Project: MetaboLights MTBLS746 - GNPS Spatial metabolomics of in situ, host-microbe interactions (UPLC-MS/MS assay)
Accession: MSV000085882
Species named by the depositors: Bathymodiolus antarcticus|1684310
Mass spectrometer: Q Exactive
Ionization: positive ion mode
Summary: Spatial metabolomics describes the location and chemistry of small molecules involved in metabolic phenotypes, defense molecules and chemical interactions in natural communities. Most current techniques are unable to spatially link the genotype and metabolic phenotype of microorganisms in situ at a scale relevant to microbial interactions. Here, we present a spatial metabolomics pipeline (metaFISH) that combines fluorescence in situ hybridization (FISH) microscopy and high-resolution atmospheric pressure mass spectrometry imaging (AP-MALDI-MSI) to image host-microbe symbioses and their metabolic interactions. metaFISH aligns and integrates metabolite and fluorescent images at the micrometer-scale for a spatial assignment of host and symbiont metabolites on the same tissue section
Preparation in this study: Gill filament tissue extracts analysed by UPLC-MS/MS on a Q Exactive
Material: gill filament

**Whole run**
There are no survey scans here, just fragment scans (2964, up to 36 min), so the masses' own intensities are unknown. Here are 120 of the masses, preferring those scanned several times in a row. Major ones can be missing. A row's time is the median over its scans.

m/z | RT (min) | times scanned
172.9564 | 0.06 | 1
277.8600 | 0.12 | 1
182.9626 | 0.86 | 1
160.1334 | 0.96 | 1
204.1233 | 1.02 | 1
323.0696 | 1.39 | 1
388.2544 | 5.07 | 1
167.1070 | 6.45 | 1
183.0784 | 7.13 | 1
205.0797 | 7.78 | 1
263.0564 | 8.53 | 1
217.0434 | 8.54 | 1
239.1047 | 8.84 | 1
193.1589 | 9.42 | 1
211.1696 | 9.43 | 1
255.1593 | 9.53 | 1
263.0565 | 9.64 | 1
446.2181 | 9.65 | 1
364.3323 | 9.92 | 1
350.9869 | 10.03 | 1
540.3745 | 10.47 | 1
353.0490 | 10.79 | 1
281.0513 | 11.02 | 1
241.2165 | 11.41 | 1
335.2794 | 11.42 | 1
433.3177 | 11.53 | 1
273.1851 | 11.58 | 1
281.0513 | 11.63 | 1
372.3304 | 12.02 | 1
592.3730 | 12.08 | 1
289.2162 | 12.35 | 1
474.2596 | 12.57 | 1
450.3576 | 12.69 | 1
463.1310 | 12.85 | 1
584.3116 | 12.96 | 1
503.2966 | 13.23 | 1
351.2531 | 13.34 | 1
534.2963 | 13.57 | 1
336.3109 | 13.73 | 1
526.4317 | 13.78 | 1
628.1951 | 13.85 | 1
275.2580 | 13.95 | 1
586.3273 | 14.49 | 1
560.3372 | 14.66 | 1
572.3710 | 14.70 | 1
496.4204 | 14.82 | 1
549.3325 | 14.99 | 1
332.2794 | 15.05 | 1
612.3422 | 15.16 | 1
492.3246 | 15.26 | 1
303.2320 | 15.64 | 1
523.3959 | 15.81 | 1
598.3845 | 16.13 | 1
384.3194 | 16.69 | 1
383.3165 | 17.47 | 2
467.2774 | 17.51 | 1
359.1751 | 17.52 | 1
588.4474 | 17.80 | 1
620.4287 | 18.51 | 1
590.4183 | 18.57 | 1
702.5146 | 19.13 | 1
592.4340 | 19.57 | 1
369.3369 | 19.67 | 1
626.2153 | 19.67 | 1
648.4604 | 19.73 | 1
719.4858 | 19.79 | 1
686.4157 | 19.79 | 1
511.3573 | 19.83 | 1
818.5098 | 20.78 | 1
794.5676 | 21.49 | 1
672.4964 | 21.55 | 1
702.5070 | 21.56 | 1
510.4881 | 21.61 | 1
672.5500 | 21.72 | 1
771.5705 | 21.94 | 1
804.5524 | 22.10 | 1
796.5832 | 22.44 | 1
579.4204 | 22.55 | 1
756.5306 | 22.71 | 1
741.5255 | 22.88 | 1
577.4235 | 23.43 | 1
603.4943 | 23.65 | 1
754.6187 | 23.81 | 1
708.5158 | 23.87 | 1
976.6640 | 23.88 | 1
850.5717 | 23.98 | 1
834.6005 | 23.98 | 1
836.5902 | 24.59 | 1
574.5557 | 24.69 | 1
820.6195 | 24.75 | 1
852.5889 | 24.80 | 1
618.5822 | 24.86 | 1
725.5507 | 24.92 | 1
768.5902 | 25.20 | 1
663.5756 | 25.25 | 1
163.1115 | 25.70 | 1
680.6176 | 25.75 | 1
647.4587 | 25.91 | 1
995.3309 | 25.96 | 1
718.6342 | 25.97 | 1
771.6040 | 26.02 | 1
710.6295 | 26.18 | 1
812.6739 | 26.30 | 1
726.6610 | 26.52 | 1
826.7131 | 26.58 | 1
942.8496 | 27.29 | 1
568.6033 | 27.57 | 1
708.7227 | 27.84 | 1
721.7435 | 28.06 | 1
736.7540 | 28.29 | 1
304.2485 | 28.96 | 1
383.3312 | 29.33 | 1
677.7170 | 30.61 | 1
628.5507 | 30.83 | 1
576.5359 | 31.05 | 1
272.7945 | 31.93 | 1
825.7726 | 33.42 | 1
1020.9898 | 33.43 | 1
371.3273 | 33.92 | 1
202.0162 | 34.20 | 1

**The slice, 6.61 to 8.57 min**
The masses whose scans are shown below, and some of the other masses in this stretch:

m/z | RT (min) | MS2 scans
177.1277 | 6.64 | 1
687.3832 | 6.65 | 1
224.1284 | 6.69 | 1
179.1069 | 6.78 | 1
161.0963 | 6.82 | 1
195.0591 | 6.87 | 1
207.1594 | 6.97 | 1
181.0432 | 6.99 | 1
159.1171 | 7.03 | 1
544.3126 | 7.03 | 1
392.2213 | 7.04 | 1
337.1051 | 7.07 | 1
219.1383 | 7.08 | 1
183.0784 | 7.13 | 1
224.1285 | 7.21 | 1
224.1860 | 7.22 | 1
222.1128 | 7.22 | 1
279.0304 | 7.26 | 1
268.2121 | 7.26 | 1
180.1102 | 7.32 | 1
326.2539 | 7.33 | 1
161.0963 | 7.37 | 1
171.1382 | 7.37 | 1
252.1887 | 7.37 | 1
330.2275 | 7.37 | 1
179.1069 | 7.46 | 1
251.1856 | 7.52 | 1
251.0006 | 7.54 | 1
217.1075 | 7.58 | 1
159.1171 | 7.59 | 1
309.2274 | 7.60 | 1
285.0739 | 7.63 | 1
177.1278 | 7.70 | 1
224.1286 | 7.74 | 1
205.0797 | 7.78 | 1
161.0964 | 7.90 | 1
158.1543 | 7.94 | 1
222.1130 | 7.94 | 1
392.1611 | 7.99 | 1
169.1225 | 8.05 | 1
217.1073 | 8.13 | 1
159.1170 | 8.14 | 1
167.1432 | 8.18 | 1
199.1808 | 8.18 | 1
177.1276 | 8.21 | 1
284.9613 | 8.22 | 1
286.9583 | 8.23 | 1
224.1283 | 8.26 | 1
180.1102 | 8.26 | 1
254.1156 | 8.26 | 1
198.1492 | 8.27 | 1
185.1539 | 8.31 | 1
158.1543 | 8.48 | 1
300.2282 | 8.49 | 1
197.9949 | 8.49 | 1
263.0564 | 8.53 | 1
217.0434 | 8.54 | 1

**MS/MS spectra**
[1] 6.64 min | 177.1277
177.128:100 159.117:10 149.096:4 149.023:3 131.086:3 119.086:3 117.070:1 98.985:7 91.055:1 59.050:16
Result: The ion is C12H17O+.
Peak assignments: 177.128 = C12H17O+ (precursor); 159.117 = C12H15+ loss of H2O; 149.096 = C10H13O+ loss of C2H4; 131.086 = C10H11+ loss of C2H6O; 119.086 = C9H11+ loss of C3H6O; 117.070 = C9H9+ loss of C3H8O; 91.055 = C7H7+ loss of C5H10O; 59.050 = C3H7O+

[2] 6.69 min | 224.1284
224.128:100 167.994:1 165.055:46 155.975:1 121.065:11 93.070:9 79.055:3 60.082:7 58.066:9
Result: The ion is C12H18NO3+.
Peak assignments: 224.128 = C12H18NO3+ (precursor); 165.055 = C9H9O3+ loss of C3H9N; 121.065 = C8H9O+; 93.070 = C7H9+; 79.055 = C6H7+; 60.082 = C3H10N+; 58.066 = C3H8N+

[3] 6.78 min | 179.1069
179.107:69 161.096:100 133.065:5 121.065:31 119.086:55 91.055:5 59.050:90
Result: Ion C11H15O2+, likely [M+H]+ of C11H14O2; structure open.
Candidates for C11H14O2 [M+H]+, with the chance of each: 0.31 1-[4-(2-hydroxypropan-2-yl)phenyl]ethanone, CC(=O)c1ccc(C(C)(C)O)cc1; 0.08 1-[3-(2-hydroxypropan-2-yl)phenyl]ethanone, CC(=O)c1cccc(C(C)(C)O)c1; 0.61 not listed
Peak assignments: 179.107 = C11H15O2+ (precursor); 161.096 = C11H13O+ loss of H2O; 133.065 = C9H9O+ loss of C2H6O; 121.065 = C8H9O+ loss of C3H6O; 119.086 = C9H11+ loss of C2H4O2; 91.055 = C7H7+ loss of C4H8O2; 59.050 = C3H7O+

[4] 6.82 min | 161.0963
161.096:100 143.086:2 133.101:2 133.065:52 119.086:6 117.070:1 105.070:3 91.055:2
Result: The ion is C11H13O+.
Peak assignments: 161.096 = C11H13O+ (precursor); 133.065 = C9H9O+ loss of C2H4; 119.086 = C9H11+ loss of C2H2O; 105.070 = C8H9+ loss of C3H4O; 91.055 = C7H7+ loss of C4H6O

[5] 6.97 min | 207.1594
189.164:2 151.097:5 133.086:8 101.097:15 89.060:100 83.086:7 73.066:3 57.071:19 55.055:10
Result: Triethylene glycol monobutyl ether, CCCCOCCOCCOCCO; C10H22O4, [M+H]+. No standard was run.
Candidates for C10H22O4 [M+H]+, with the chance of each: 0.91 Triethylene glycol monobutyl ether, CCCCOCCOCCOCCO; 0.09 not listed
Peak assignments: 151.097 = C6H15O4+ loss of C4H8; 133.086 = C6H13O3+ loss of C4H10O; 101.097 = C6H13O+; 89.060 = C4H9O2+; 83.086 = C6H11+; 57.071 = C4H9+; 55.055 = C4H7+

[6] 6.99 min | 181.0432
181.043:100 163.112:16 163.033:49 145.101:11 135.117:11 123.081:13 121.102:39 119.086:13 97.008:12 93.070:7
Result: Neutral losses: H2O to 163.033. By mass alone: 93.070 C7H9+.

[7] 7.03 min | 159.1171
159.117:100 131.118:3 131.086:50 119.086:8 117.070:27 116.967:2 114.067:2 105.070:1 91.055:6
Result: The ion is C12H15+.
Peak assignments: 159.117 = C12H15+ (precursor); 131.086 = C10H11+ loss of C2H4; 119.086 = C9H11+ loss of C3H4; 117.070 = C9H9+ loss of C3H6; 91.055 = C7H7+ loss of C5H8

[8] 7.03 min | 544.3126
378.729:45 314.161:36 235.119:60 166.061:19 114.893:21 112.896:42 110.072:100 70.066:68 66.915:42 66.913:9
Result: By mass alone: 110.072 C5H8N3+, 70.066 C4H8N+.

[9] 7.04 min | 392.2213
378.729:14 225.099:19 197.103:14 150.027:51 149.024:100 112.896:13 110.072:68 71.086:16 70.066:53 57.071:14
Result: By mass alone: 110.072 C5H8N3+, 71.086 C5H11+, 70.066 C4H8N+.

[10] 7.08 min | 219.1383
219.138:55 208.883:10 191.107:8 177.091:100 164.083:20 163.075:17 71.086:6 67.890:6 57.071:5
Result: The ion is C14H19O2+.
Peak assignments: 219.138 = C14H19O2+ (precursor); 191.107 = C12H15O2+ loss of C2H4; 177.091 = C11H13O2+ loss of C3H6; 164.083 = C10H12O2+•; 163.075 = C10H11O2+ loss of C4H8; 71.086 = C5H11+; 57.071 = C4H9+

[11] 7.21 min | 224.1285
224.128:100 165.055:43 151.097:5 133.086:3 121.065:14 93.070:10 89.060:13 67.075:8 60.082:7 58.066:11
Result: The ion is C12H18NO3+.
Peak assignments: 224.128 = C12H18NO3+ (precursor); 165.055 = C9H9O3+ loss of C3H9N; 121.065 = C8H9O+; 93.070 = C7H9+; 60.082 = C3H10N+; 58.066 = C3H8N+

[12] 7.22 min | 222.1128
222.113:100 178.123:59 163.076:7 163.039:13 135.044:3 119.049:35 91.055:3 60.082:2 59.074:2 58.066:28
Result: The ion is C12H16NO3+.
Candidates for C12H16NO3 [M]+, with the chance of each: 0.09 C[N+](C)(C)CC(=O)c1ccc(C(=O)O)cc1 (in silico); 0.07 C[N+](C)(C)C(C(=O)O)C(=O)c1ccccc1 (in silico); 0.84 not listed
Peak assignments: 222.113 = C12H16NO3+ (precursor); 178.123 = C11H16NO+ loss of CO2; 163.076 = C10H11O2+ loss of C2H5NO; 163.039 = C9H7O3+ loss of C3H9N; 135.044 = C8H7O2+ loss of C4H9NO; 119.049 = C8H7O+; 91.055 = C7H7+; 58.066 = C3H8N+

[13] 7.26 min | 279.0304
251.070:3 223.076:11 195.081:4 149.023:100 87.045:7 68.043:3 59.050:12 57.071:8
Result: By mass alone: 149.023 C8H5O3+, 87.045 C4H7O2+.

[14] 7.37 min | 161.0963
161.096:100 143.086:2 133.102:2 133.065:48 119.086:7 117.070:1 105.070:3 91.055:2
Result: The ion is C11H13O+.
Peak assignments: 161.096 = C11H13O+ (precursor); 133.102 = C10H13+ loss of CO; 133.065 = C9H9O+ loss of C2H4; 119.086 = C9H11+ loss of C2H2O; 105.070 = C8H9+ loss of C3H4O; 91.055 = C7H7+ loss of C4H6O

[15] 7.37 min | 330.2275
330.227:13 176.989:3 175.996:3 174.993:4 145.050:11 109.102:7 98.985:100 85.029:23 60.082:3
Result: By mass alone: 109.102 C8H13+, 85.029 C4H5O2+.

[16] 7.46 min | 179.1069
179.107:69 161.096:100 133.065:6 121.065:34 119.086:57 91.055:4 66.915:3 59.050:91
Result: Ion C11H15O2+, likely [M+H]+ of C11H14O2; structure open. Class: Organooxygen compounds.
Candidates for C11H14O2 [M+H]+, with the chance of each: 0.31 1-[4-(2-hydroxypropan-2-yl)phenyl]ethanone, CC(=O)c1ccc(C(C)(C)O)cc1; 0.08 1-[3-(2-hydroxypropan-2-yl)phenyl]ethanone, CC(=O)c1cccc(C(C)(C)O)c1; 0.61 not listed
Peak assignments: 179.107 = C11H15O2+ (precursor); 161.096 = C11H13O+ loss of H2O; 133.065 = C9H9O+ loss of C2H6O; 121.065 = C8H9O+ loss of C3H6O; 119.086 = C9H11+ loss of C2H4O2; 91.055 = C7H7+ loss of C4H8O2; 59.050 = C3H7O+

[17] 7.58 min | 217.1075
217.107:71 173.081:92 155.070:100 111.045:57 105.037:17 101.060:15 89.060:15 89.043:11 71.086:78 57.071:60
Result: Best ion formula, uncertain: C10H17O5+.
Peak assignments: 217.107 = C10H17O5+ (precursor); 173.081 = C8H13O4+ loss of C2H4O; 155.070 = C8H11O3+ loss of C2H6O2; 111.045 = C6H7O2+; 101.060 = C5H9O2+; 89.060 = C4H9O2+; 71.086 = C5H11+; 57.071 = C4H9+

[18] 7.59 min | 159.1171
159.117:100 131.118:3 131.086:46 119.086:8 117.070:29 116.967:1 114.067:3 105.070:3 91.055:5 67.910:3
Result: The ion is C12H15+.
Peak assignments: 159.117 = C12H15+ (precursor); 131.086 = C10H11+ loss of C2H4; 119.086 = C9H11+ loss of C3H4; 117.070 = C9H9+ loss of C3H6; 105.070 = C8H9+ loss of C4H6; 91.055 = C7H7+ loss of C5H8

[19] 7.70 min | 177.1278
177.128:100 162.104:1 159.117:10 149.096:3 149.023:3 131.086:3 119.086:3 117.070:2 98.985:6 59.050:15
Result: Ion C12H17O+, likely [M+H]+ of C12H16O; structure open.
Peak assignments: 177.128 = C12H17O+ (precursor); 159.117 = C12H15+ loss of H2O; 149.096 = C10H13O+ loss of C2H4; 131.086 = C10H11+ loss of C2H6O; 119.086 = C9H11+ loss of C3H6O; 117.070 = C9H9+ loss of C3H8O; 59.050 = C3H7O+

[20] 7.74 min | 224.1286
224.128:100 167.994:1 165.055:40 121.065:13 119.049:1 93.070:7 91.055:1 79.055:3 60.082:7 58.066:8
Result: The ion is C12H18NO3+.
Peak assignments: 224.128 = C12H18NO3+ (precursor); 165.055 = C9H9O3+ loss of C3H9N; 121.065 = C8H9O+; 93.070 = C7H9+; 79.055 = C6H7+; 60.082 = C3H10N+; 58.066 = C3H8N+

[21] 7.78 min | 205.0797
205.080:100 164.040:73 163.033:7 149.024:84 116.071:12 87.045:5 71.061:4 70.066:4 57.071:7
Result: Best ion formula, uncertain: C11H13N2S+. The call may need more than this one scan.

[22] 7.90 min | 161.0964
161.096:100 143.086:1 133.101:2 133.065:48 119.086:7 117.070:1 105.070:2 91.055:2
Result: The ion is C11H13O+.
Peak assignments: 161.096 = C11H13O+ (precursor); 133.101 = C10H13+ loss of CO; 133.065 = C9H9O+ loss of C2H4; 119.086 = C9H11+ loss of C2H2O; 105.070 = C8H9+ loss of C3H4O; 91.055 = C7H7+ loss of C4H6O

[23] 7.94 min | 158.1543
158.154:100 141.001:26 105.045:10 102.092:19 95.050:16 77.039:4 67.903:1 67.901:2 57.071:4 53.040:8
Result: Ion C9H20NO+, likely [M+H]+ of C9H19NO; structure open.

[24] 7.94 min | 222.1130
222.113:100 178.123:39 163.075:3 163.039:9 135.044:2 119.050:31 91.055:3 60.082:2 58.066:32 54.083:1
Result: The ion is C12H16NO3+.
Candidates for C12H16NO3 [M]+, with the chance of each: 0.09 C[N+](C)(C)CC(=O)c1ccc(C(=O)O)cc1 (in silico); 0.07 C[N+](C)(C)C(C(=O)O)C(=O)c1ccccc1 (in silico); 0.84 not listed
Peak assignments: 222.113 = C12H16NO3+ (precursor); 178.123 = C11H16NO+ loss of CO2; 163.075 = C10H11O2+ loss of C2H5NO; 163.039 = C9H7O3+ loss of C3H9N; 135.044 = C8H7O2+ loss of C4H9NO; 119.050 = C8H7O+; 91.055 = C7H7+; 60.082 = C3H10N+; 58.066 = C3H8N+

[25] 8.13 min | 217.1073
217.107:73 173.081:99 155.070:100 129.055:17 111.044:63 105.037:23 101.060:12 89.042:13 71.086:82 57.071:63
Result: Best ion formula, uncertain: C10H17O5+.
Candidates, with the chance of each: 0.08 Lactone G (AA-DEG), O=C1CCCCC(=O)OCCOCCO1 as [M+H]+; 0.04 bis(2-hydroxyethyl) hexanedioate, O=C(CCCCC(=O)OCCO)OCCO as [M+H-H2O]+; 0.88 not listed
Peak assignments: 217.107 = C10H17O5+ (precursor); 173.081 = C8H13O4+ loss of C2H4O; 155.070 = C8H11O3+ loss of C2H6O2; 129.055 = C6H9O3+ loss of C4H8O2; 111.044 = C6H7O2+; 101.060 = C5H9O2+; 71.086 = C5H11+; 57.071 = C4H9+

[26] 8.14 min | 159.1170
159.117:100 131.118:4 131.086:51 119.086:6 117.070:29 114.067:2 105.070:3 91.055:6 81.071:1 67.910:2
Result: The ion is C12H15+.
Peak assignments: 159.117 = C12H15+ (precursor); 131.086 = C10H11+ loss of C2H4; 119.086 = C9H11+ loss of C3H4; 117.070 = C9H9+ loss of C3H6; 105.070 = C8H9+ loss of C4H6; 91.055 = C7H7+ loss of C5H8

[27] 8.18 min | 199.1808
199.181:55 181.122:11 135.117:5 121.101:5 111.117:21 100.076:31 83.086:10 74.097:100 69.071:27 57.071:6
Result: Ion C11H23N2O+, likely [M+H]+ of C11H22N2O; structure open. Class: Organic carbonic acids and derivatives.
Candidates for C11H22N2O [M+H]+, with the chance of each: 0.17 3-cyclohexyl-1,1-diethylurea, CCN(CC)C(=O)NC1CCCCC1; 0.83 not listed
Peak assignments: 199.181 = C11H23N2O+ (precursor); 135.117 = C10H15+; 121.101 = C9H13+; 111.117 = C8H15+ loss of C3H8N2O; 100.076 = C5H10NO+ loss of C6H13N; 83.086 = C6H11+; 74.097 = C4H12N+; 69.071 = C5H9+; 57.071 = C4H9+

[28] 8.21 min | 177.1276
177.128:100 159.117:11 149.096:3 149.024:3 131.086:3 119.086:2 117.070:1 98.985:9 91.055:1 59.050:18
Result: The ion is C12H17O+.
Peak assignments: 177.128 = C12H17O+ (precursor); 159.117 = C12H15+ loss of H2O; 149.096 = C10H13O+ loss of C2H4; 131.086 = C10H11+ loss of C2H6O; 119.086 = C9H11+ loss of C3H6O; 117.070 = C9H9+ loss of C3H8O; 91.055 = C7H7+ loss of C5H10O; 59.050 = C3H7O+

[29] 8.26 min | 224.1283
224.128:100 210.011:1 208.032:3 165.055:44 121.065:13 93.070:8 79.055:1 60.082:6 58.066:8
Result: The ion is C12H18NO3+.
Peak assignments: 224.128 = C12H18NO3+ (precursor); 165.055 = C9H9O3+ loss of C3H9N; 121.065 = C8H9O+; 93.070 = C7H9+; 60.082 = C3H10N+; 58.066 = C3H8N+

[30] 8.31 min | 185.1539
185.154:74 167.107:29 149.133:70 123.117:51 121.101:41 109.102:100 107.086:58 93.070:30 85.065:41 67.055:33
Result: Ion C11H21O2+, likely [M+H]+ of C11H20O2; structure open.
Peak assignments: 185.154 = C11H21O2+ (precursor); 149.133 = C11H17+ loss of 2 H2O; 123.117 = C9H15+ loss of C2H6O2; 121.101 = C9H13+; 109.102 = C8H13+ loss of C3H8O2; 107.086 = C8H11+; 93.070 = C7H9+; 85.065 = C5H9O+; 67.055 = C5H7+

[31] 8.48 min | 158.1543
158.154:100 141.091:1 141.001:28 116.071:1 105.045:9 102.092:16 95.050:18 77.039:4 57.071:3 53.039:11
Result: Ion C9H20NO+, likely [M+H]+ of C9H19NO; structure open.

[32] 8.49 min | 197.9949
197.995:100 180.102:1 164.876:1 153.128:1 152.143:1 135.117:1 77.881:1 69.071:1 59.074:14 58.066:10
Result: Unknown.

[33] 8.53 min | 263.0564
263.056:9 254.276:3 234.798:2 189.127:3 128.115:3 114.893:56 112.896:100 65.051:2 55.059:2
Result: Likely inorganic or metal-containing ion.

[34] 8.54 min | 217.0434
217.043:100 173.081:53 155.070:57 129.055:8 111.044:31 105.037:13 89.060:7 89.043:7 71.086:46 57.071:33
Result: Not annotated.

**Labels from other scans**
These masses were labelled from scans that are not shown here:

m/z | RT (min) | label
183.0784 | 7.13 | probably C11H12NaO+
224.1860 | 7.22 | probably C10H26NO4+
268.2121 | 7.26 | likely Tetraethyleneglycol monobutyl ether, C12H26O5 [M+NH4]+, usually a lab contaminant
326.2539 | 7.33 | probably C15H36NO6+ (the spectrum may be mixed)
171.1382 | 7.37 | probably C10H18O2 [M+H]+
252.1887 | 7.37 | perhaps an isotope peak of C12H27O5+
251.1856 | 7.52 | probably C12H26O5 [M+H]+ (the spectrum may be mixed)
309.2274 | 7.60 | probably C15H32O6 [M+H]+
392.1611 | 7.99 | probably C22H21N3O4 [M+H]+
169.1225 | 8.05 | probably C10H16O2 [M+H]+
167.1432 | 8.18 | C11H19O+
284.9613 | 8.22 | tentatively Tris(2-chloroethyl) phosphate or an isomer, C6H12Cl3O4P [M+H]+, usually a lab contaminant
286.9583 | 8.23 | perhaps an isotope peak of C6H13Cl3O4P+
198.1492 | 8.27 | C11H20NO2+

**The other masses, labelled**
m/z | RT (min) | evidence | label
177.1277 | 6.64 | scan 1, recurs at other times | C12H17O+ (perhaps background, or a peak's tail)
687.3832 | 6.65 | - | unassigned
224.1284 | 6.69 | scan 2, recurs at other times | C12H18NO3+ (perhaps background, or a peak's tail)
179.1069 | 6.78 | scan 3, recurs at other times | probably C11H14O2 [M+H]+ (perhaps background, or a peak's tail)
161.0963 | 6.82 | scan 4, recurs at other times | C11H13O+ (perhaps background, or a peak's tail)
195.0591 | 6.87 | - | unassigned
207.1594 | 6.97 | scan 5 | Triethylene glycol monobutyl ether, C10H22O4 [M+H]+, usually a lab contaminant
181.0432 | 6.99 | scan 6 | unassigned
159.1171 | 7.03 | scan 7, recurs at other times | C12H15+ (perhaps background, or a peak's tail)
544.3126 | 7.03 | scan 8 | unassigned
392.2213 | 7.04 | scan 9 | unassigned
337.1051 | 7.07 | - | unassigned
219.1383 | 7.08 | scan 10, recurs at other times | C14H19O2+ (perhaps background, or a peak's tail)
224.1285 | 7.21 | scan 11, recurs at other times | C12H18NO3+ (perhaps background, or a peak's tail)
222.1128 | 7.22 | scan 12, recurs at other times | C12H16NO3+ (perhaps background, or a peak's tail)
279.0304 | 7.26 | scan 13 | unassigned
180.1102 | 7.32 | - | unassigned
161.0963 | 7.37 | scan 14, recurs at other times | C11H13O+ (perhaps background, or a peak's tail)
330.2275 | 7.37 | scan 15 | unassigned
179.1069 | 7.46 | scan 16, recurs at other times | probably C11H14O2 [M+H]+ (perhaps background, or a peak's tail)
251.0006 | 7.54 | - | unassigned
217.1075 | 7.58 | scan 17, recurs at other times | tentatively C10H17O5+ (perhaps background, or a peak's tail)
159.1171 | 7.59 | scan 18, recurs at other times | C12H15+ (perhaps background, or a peak's tail)
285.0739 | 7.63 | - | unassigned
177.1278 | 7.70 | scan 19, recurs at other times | probably C12H16O [M+H]+ (perhaps background, or a peak's tail)
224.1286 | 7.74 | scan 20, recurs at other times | C12H18NO3+ (perhaps background, or a peak's tail)
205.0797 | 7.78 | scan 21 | tentatively C11H13N2S+
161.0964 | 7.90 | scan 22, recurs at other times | C11H13O+ (perhaps background, or a peak's tail)
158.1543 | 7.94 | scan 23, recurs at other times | probably C9H19NO [M+H]+ (perhaps background, or a peak's tail)
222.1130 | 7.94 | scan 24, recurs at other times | C12H16NO3+ (perhaps background, or a peak's tail)
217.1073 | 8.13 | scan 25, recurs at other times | tentatively C10H17O5+ (perhaps background, or a peak's tail)
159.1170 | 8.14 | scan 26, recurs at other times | C12H15+ (perhaps background, or a peak's tail)
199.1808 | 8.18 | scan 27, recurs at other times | probably C11H22N2O [M+H]+ (perhaps background, or a peak's tail)
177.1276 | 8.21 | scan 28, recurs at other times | C12H17O+ (perhaps background, or a peak's tail)
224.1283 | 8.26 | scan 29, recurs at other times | C12H18NO3+ (perhaps background, or a peak's tail)
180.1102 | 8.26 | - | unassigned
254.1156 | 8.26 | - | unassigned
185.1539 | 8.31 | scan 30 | probably C11H20O2 [M+H]+
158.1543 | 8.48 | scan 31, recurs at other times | probably C9H19NO [M+H]+ (perhaps background, or a peak's tail)
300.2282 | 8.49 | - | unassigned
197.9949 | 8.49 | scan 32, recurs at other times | unassigned (perhaps background, or a peak's tail)
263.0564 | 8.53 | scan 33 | probably an inorganic or metal-containing ion
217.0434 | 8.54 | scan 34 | unassigned